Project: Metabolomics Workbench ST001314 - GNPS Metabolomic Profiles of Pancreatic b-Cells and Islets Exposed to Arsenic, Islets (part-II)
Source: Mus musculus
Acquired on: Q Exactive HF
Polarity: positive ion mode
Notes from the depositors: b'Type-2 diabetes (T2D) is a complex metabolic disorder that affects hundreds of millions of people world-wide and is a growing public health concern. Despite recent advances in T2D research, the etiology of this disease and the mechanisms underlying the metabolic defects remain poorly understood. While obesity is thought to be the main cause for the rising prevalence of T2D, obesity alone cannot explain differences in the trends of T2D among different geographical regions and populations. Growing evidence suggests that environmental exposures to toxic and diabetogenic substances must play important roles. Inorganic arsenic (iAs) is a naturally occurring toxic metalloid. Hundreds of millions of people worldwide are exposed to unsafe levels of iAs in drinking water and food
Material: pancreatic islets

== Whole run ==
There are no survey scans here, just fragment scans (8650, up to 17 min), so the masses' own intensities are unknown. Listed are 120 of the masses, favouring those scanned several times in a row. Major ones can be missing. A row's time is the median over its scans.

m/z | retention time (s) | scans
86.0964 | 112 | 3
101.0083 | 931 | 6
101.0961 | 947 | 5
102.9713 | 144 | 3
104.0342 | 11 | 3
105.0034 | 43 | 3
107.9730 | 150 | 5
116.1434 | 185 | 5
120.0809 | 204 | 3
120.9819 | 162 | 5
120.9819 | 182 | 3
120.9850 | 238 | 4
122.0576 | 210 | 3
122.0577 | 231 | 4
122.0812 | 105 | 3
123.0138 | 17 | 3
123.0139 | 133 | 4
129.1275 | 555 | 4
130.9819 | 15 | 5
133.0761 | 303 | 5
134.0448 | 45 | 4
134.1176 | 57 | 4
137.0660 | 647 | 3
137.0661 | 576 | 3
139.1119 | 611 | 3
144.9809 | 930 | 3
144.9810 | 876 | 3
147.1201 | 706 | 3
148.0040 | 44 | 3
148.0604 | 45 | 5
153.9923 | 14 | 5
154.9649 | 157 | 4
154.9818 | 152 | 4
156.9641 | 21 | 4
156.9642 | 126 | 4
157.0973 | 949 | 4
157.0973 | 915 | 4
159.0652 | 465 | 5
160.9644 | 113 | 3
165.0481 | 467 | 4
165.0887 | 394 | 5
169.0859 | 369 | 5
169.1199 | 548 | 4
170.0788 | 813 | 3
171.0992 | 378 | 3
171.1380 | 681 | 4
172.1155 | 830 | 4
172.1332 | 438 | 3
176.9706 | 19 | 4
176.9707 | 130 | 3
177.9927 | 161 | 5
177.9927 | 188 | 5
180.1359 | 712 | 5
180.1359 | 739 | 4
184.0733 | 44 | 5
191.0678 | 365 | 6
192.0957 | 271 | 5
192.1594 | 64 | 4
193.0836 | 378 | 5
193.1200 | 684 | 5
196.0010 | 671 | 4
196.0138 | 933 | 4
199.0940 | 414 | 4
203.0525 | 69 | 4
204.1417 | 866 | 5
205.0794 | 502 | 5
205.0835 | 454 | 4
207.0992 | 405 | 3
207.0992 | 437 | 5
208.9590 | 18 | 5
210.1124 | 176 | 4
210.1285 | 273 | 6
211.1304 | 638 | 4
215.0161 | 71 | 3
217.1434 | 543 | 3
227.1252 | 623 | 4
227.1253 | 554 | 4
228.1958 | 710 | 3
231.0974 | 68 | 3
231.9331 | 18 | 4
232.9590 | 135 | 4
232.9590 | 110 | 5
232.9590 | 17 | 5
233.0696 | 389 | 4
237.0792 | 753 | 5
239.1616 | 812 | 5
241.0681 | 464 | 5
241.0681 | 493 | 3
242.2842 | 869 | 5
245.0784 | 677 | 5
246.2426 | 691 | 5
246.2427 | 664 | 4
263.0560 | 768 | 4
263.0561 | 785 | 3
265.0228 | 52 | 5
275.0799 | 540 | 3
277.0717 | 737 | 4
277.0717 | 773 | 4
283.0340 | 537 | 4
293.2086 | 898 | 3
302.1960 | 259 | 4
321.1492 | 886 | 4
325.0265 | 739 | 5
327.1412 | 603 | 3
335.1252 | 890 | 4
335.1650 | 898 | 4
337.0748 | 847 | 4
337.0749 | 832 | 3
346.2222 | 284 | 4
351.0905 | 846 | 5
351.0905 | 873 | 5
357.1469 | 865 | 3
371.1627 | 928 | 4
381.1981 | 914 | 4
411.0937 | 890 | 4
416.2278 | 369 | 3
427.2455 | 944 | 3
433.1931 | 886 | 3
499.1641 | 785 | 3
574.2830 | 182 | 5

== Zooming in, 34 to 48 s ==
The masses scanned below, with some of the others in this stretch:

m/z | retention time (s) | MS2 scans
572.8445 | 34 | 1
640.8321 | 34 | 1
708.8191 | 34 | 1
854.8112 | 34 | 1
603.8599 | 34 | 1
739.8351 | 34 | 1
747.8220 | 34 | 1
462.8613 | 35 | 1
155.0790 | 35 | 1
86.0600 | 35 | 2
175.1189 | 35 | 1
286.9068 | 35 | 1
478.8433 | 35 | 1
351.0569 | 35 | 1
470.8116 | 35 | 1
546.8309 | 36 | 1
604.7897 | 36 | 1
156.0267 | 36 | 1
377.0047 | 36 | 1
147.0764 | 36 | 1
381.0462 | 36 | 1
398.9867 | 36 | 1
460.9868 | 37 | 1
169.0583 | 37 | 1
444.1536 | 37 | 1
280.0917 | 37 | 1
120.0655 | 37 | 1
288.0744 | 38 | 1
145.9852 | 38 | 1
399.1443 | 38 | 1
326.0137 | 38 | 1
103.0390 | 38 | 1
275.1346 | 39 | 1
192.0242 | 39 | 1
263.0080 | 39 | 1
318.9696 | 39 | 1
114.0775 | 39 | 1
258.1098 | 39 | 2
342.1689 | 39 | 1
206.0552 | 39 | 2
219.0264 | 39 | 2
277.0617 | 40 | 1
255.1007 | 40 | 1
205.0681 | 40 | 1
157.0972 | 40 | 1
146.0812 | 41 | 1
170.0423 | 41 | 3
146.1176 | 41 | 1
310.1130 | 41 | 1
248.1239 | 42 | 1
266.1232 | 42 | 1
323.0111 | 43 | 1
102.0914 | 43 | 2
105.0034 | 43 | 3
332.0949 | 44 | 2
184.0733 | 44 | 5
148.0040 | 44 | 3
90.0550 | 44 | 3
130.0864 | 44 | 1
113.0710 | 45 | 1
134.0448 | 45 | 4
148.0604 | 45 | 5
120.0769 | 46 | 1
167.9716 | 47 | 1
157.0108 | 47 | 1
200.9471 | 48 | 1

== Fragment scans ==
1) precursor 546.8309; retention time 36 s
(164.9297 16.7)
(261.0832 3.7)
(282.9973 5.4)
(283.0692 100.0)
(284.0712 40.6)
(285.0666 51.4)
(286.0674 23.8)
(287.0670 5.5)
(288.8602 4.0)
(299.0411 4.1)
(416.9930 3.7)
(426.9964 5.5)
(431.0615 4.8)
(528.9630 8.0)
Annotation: Likely inorganic or metal-containing ion. This scan alone may not settle the call. (p = 0.78)

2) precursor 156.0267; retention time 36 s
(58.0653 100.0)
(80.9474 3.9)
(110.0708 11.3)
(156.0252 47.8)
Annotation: Tentative composition C4H7NNaO4+. Much of the strong signal is not assigned to this ion.

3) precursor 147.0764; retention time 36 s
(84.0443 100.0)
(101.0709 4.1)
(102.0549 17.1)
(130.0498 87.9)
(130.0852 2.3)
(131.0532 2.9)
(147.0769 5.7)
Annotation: [M+H]+ of C5H10N2O3, probably Glutamine, NC(=O)CCC(N)C(=O)O. (p = 0.88). Likely class: Carboxylic acids and derivatives.
Possible structures for C5H10N2O3 [M+H]+ (probability):
- Glutamine, NC(=O)CCC(N)C(=O)O: 88%
- not listed: 12%
Peak assignments:
- m/z 147.0769 precursor
- m/z 130.0498 C5H8NO3+ (NH3 lost)
- m/z 102.0549 C4H8NO2+ (CH3NO lost)
- m/z 101.0709 C4H9N2O+ (CH2O2 lost)
- m/z 84.0443 C4H6NO+ (CH5NO2 lost)

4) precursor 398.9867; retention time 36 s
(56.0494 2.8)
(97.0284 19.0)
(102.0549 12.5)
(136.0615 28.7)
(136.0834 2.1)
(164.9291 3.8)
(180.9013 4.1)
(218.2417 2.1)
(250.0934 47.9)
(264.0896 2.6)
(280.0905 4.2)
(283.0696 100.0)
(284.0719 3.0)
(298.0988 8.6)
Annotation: Unassigned.

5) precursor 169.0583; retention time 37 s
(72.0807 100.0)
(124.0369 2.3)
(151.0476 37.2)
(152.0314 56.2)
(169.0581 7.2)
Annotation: Appears at about the same time as scan 3, and the two masses fit one molecule, C5H10N2O3, as [M+H]+ there and [M+Na]+ here. The ion is then C5H10N2NaO3+.
Peak assignments:
- m/z 169.0581 precursor
- m/z 152.0314 C5H7NNaO3+ (NH3 lost)
- m/z 151.0476 C5H8N2NaO2+ (H2O lost)
- m/z 72.0807 C4H10N+ (CNNaO3 lost)

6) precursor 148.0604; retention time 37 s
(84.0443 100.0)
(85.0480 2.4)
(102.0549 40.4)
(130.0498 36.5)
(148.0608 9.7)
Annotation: [M+H]+, C5H9NO4, NC(CCC(=O)O)C(=O)O, glutamic acid [level 2]. Class: Carboxylic acids and derivatives.
Peak assignments:
- m/z 148.0608 precursor
- m/z 130.0498 C5H8NO3+ (H2O lost)
- m/z 102.0549 C4H8NO2+ (CH2O2 lost)
- m/z 84.0443 C4H6NO+ (CH2O2 + H2O lost)

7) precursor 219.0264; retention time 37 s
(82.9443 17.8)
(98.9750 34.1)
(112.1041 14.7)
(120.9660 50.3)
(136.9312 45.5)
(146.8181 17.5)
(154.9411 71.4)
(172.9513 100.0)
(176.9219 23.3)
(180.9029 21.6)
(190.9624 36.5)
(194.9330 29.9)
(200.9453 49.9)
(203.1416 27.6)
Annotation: Likely inorganic or metal-containing ion. (p = 0.80)

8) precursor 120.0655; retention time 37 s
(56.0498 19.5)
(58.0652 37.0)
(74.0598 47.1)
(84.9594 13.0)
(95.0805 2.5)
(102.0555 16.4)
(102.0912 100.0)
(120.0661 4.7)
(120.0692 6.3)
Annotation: [M+H]+ of C4H9NO3, probably threonine, CC(O)C(N)C(=O)O. (p = 0.80). Likely class: Carboxylic acids and derivatives.
Possible structures for C4H9NO3 [M+H]+ (probability):
- threonine, CC(O)C(N)C(=O)O: 80%
- not listed: 20%
Peak assignments:
- m/z 120.0661 precursor
- m/z 102.0555 C4H8NO2+ (H2O lost)
- m/z 74.0598 C3H8NO+ (CH2O2 lost)
- m/z 58.0652 C3H8N+ (CH2O3 lost)
- m/z 56.0498 C3H6N+ (CH2O2 + H2O lost)

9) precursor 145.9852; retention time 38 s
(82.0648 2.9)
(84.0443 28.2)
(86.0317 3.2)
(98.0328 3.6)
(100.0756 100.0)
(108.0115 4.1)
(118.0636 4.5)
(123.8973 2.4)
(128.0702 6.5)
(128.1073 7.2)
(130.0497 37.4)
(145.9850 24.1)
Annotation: Unassigned.

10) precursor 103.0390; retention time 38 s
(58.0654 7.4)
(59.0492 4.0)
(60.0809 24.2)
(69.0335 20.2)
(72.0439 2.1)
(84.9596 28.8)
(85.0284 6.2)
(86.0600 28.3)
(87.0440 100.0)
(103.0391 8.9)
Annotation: C4H7O3+; most likely C4H6O3 as [M+H]+. No structure assigned.

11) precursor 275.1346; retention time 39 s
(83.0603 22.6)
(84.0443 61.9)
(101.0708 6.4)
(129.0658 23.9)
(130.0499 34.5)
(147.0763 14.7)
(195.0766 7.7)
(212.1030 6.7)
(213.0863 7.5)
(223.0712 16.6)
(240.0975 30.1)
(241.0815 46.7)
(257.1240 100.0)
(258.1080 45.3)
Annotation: [M+H]+ of C10H18N4O5; a weak lead is H-Gln-Gln-OH, NC(=O)CCC(N)C(=O)NC(CCC(N)=O)C(=O)O or something close to it. (p = 0.50). Likely class: Carboxylic acids and derivatives.
Possible structures for C10H18N4O5 [M+H]+ (probability):
- H-Gln-Gln-OH, NC(=O)CCC(N)C(=O)NC(CCC(N)=O)C(=O)O: 42%
- not listed: 58%
Peak assignments:
- m/z 258.1080 C10H16N3O5+ (NH3 lost)
- m/z 257.1240 C10H17N4O4+ (H2O lost)
- m/z 240.0975 C10H14N3O4+ (H2O + NH3 lost)
- m/z 213.0863 C9H13N2O4+ (CH6N2O lost)
- m/z 212.1030 C9H14N3O3+ (CH5NO2 lost)
- m/z 195.0766 C9H11N2O3+
- m/z 147.0763 C5H11N2O3+ (C5H8N2O2 lost)
- m/z 130.0499 C5H8NO3+ (C5H11N3O2 lost)
- m/z 129.0658 C5H9N2O2+ (C5H10N2O3 lost)
- m/z 101.0708 C4H9N2O+ (C6H10N2O4 lost)
- m/z 84.0443 C4H6NO+ (C6H13N3O4 lost)
- m/z 83.0603 C4H7N2+ (C6H12N2O5 lost)

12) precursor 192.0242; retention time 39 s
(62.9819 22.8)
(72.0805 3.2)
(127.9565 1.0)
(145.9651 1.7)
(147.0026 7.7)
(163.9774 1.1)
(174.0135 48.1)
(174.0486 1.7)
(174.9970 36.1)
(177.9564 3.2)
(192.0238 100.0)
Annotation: Neutral losses: NH3 to 174.9970, H2O to 174.0135, CH3NO to 147.0026, C5H7NO3 to 62.9819.

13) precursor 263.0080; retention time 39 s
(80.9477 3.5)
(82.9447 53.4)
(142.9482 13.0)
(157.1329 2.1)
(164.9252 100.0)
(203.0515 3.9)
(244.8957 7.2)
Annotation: Likely inorganic or metal-containing ion. (p = 0.80)

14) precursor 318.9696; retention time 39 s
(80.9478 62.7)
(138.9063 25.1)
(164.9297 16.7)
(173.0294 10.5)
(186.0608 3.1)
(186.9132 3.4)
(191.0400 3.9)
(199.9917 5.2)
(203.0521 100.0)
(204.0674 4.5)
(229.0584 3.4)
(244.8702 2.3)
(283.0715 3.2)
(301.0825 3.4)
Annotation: Likely inorganic or metal-containing ion. This scan alone may not settle the call. (p = 0.78)

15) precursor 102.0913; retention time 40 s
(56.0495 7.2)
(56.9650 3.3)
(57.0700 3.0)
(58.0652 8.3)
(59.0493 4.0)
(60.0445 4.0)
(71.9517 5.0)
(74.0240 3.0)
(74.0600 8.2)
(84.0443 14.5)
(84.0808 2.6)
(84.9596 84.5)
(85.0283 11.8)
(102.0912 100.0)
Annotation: Tentative composition C5H12NO+.

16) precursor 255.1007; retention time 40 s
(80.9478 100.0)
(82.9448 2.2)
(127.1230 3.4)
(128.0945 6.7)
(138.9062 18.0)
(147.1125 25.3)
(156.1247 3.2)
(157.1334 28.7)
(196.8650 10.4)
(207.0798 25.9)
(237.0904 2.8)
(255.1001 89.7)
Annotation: Unassigned.

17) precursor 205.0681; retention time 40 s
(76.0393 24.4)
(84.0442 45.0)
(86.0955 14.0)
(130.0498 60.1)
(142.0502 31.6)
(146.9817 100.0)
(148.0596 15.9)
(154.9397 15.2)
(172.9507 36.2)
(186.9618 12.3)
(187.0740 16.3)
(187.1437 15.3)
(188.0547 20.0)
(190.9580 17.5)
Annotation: No confident match or formula.

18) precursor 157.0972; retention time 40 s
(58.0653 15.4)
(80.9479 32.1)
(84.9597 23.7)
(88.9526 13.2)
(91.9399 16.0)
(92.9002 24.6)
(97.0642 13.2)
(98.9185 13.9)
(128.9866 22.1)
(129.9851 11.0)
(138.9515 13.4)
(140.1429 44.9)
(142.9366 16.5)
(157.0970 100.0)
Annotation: Tentative composition C7H13N2O2+.

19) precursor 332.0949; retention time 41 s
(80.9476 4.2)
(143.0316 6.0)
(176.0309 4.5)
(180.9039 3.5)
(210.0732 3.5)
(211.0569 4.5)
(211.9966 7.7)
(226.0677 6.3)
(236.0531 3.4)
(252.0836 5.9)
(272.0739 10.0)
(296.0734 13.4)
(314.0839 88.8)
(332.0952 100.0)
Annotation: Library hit: N-acetylneuraminate; C11H19NO9; [M+Na]+; CC(=O)NC1C(O)CC(O)(C(=O)O)OC1C(O)C(O)CO. (Organic oxygen compounds / Organooxygen compounds).
Peak assignments:
- m/z 332.0952 precursor
- m/z 314.0839 C11H17NNaO8+ (H2O lost)
- m/z 272.0739 C9H15NNaO7+ (C2H4O2 lost)
- m/z 252.0836 C10H15NNaO5+ (CH4O4 lost)
- m/z 226.0677 C8H13NNaO5+ (C3H6O4 lost)
- m/z 211.0569 C8H12NaO5+ (C3H7NO4 lost)
- m/z 210.0732 C8H13NNaO4+ (C3H6O5 lost)
- m/z 143.0316 C4H8NaO4+ (C7H11NO5 lost)

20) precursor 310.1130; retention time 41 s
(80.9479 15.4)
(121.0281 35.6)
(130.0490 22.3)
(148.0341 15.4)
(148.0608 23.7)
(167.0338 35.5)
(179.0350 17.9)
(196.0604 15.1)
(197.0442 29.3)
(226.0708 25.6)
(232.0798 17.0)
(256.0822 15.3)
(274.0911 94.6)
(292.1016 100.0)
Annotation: Appears at about the same time as scan 19, and the two masses fit one molecule, C11H19NO9, as [M+Na]+ there and [M+H]+ here. Tentatively N-acetylneuraminate, CC(=O)NC1C(O)CC(O)(C(=O)O)OC1C(O)C(O)CO (C11H19NO9, [M+H]+). (p = 0.61). Likely class: Organooxygen compounds.
Possible structures for C11H19NO9 [M+H]+ (probability):
- N-acetylneuraminate, CC(=O)NC1C(O)CC(O)(C(=O)O)OC1C(O)C(O)CO: 61%
- Aceneuramic acid, CC(=O)NC(C(O)CC(=O)C(=O)O)C(O)C(O)C(O)CO: 8%
- CC(=O)NC(C(O)C(O)CO)C1OC(O)(C(=O)O)CC1O: 4%
- CC(=O)NC1C(O)CC2(OC1C(O)C(O)CO)OC2(O)O: 3%
- not listed: 24%
Peak assignments:
- m/z 292.1016 C11H18NO8+ (H2O lost)
- m/z 274.0911 C11H16NO7+ (2 H2O lost)
- m/z 256.0822 C11H14NO6+ (3 H2O lost)
- m/z 226.0708 C10H12NO5+
- m/z 197.0442 C9H9O5+
- m/z 196.0604 C9H10NO4+
- m/z 167.0338 C8H7O4+
- m/z 148.0608 C5H10NO4+ (C6H10O5 lost)
- m/z 130.0490 C5H8NO3+ (C6H12O6 lost)
- m/z 121.0281 C7H5O2+

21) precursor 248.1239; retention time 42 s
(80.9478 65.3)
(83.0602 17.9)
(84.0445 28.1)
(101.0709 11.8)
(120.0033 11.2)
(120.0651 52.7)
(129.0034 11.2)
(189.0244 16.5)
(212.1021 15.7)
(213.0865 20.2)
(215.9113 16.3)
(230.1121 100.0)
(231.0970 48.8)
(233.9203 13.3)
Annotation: C9H18N3O5+; most likely C9H17N3O5 as [M+H]+. No structure assigned.

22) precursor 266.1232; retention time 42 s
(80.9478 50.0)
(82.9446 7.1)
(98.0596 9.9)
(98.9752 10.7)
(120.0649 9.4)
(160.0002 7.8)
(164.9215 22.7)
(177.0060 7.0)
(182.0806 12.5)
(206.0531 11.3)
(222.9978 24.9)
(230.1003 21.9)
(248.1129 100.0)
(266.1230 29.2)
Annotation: C10H20NO7+; most likely C10H19NO7 as [M+H]+. No structure assigned.

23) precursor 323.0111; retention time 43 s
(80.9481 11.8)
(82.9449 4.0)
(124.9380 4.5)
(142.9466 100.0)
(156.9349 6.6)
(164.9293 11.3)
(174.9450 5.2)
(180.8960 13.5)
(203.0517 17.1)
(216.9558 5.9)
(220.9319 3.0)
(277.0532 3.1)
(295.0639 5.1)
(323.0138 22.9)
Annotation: Likely inorganic or metal-containing ion. (p = 0.80)

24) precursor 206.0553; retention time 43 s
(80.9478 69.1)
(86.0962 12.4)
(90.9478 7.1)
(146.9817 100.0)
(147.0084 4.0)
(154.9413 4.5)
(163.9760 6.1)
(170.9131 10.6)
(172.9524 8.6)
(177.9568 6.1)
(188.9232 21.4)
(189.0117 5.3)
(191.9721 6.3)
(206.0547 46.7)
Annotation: [M+Na]+ of C5H14NO4P; a weak lead is Phosphocholine, C[N+](C)(C)CCOP(=O)([O-])O or something close to it. (p = 0.52). Likely class: Organic phosphoric acids and derivatives.
Possible structures for C5H14NO4P [M+Na]+ (probability):
- Phosphocholine, C[N+](C)(C)CCOP(=O)([O-])O: 47%
- not listed: 53%
Peak assignments:
- m/z 206.0547 precursor
- m/z 146.9817 C2H5NaO4P+ (C3H9N lost)
- m/z 86.0962 C5H12N+ (H2NaO4P lost)

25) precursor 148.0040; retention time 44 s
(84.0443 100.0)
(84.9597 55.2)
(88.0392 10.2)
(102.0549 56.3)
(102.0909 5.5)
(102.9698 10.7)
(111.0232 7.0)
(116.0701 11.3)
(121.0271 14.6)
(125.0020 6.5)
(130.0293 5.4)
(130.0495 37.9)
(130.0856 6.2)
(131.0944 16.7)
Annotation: Tentative composition C2H7NNaO3S+. Another ion of the same compound would help confirm this. Much of the strong signal is not assigned to this ion.

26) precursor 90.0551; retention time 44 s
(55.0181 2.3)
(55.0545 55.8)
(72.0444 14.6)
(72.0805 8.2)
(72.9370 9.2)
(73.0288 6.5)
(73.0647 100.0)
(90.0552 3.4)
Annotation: Tentative composition C3H8NO2+. Much of the strong signal is not assigned to this ion.

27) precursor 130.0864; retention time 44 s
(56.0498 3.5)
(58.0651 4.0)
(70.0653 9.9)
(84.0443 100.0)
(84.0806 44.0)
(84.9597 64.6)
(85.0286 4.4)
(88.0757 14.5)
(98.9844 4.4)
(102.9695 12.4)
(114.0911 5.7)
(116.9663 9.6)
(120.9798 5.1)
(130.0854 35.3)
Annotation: C6H12NO2+; most likely C6H11NO2 as [M+H]+. No structure assigned. (p = 0.86).
Peak assignments:
- m/z 130.0854 precursor
- m/z 88.0757 C4H10NO+ (C2H2O lost)
- m/z 85.0286 C4H5O2+ (C2H7N lost)
- m/z 84.0806 C5H10N+ (CH2O2 lost)
- m/z 84.0443 C4H6NO+ (C2H6O lost)
- m/z 70.0653 C4H8N+ (C2H4O2 lost)
- m/z 58.0651 C3H8N+ (C3H4O2 lost)

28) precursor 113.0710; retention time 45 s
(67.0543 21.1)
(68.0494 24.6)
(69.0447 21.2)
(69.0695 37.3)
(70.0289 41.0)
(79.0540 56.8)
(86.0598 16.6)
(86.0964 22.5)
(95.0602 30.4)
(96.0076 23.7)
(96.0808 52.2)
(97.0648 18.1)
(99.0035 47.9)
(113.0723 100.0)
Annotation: C5H9N2O+; most likely C5H8N2O as [M+H]+. No structure assigned.

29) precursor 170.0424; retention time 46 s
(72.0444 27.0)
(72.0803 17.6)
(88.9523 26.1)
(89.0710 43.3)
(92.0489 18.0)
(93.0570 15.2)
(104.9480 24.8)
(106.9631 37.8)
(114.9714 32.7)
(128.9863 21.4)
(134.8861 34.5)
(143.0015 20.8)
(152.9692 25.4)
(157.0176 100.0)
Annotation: Appears at about the same time as scan 6, and the two masses fit one molecule, C5H9NO4, as [M+H]+ there and [M+Na]+ here. That would make the ion C5H9NNaO4+.

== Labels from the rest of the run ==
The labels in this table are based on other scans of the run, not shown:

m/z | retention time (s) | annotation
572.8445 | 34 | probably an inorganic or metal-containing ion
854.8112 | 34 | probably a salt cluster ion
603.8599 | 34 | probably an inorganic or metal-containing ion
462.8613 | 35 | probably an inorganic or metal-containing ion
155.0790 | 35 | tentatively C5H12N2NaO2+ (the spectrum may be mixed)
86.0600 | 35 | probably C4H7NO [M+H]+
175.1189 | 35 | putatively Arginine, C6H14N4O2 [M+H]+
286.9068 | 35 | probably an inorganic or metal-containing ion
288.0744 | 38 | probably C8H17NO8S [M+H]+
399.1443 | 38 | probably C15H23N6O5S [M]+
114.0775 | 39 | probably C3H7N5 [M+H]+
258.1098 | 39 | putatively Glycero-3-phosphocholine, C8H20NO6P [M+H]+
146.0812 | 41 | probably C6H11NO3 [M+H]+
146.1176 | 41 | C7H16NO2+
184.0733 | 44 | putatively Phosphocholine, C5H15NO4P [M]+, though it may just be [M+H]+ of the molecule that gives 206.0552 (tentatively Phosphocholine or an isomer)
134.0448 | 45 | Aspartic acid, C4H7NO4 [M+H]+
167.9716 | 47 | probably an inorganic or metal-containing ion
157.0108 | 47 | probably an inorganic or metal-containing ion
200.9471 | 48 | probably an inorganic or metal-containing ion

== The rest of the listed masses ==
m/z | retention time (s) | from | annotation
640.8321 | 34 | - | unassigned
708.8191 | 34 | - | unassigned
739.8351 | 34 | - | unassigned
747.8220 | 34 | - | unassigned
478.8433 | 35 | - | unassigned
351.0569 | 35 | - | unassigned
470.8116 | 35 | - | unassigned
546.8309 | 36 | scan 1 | probably an inorganic or metal-containing ion
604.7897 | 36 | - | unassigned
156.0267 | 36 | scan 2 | tentatively C4H7NNaO4+ (the spectrum may be mixed)
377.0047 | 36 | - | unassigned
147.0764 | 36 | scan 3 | likely Glutamine, C5H10N2O3 [M+H]+
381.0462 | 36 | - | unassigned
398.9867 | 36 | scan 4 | unassigned
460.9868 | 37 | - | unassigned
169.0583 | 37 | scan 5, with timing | probably [M+Na]+ of the molecule that gives 147.0764 (likely Glutamine)
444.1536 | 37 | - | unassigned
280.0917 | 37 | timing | probably [M+Na]+ of the molecule that gives 258.1098 (putatively Glycero-3-phosphocholine)
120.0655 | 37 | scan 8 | likely threonine, C4H9NO3 [M+H]+
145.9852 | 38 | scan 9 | unassigned
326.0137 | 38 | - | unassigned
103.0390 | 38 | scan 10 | probably C4H6O3 [M+H]+
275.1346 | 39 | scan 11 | tentatively H-Gln-Gln-OH or an isomer, C10H18N4O5 [M+H]+
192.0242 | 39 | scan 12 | unassigned
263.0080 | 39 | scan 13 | probably an inorganic or metal-containing ion
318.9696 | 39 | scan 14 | probably an inorganic or metal-containing ion
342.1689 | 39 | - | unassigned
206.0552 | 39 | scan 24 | tentatively Phosphocholine or an isomer, C5H14NO4P [M+Na]+
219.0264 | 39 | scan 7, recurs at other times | probably an inorganic or metal-containing ion (perhaps background, or a peak's tail)
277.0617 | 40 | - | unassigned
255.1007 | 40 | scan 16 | unassigned
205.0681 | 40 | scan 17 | unassigned
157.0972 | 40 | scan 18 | tentatively C7H13N2O2+
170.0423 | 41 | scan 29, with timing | probably [M+Na]+ of the molecule that gives 148.0604 (putatively glutamic acid)
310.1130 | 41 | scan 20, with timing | probably [M+H]+ of the molecule that gives 332.0949 (putatively N-acetylneuraminate)
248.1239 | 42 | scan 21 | probably C9H17N3O5 [M+H]+
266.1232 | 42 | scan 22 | probably C10H19NO7 [M+H]+
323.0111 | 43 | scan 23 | probably an inorganic or metal-containing ion
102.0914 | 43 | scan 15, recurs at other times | tentatively C5H12NO+ (perhaps background, or a peak's tail)
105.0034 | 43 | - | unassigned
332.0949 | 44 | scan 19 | putatively N-acetylneuraminate, C11H19NO9 [M+Na]+
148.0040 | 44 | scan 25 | tentatively C2H7NNaO3S+ (the spectrum may be mixed)
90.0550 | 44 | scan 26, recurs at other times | tentatively C3H8NO2+ (the spectrum may be mixed) (perhaps background, or a peak's tail)
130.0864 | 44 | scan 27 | probably C6H11NO2 [M+H]+
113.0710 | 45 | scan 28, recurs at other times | probably C5H8N2O [M+H]+ (perhaps background, or a peak's tail)
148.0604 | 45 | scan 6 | putatively glutamic acid, C5H9NO4 [M+H]+
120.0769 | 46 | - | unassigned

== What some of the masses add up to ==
- At 36 s, 2 masses probably come from one molecule, likely Glutamine (C5H10N2O3): 147.0764 [M+H]+ and 169.0583 [M+Na]+.
- At 39 s, 2 masses probably come from one molecule, putatively Glycero-3-phosphocholine (C8H20NO6P): 258.1098 [M+H]+ and 280.0917 [M+Na]+.
- At 44 s, 2 masses probably come from one molecule, putatively N-acetylneuraminate (C11H19NO9): 332.0949 [M+Na]+ and 310.1130 [M+H]+.
- At 45 s, 2 masses probably come from one molecule, putatively glutamic acid (C5H9NO4): 148.0604 [M+H]+ and 170.0423 [M+Na]+.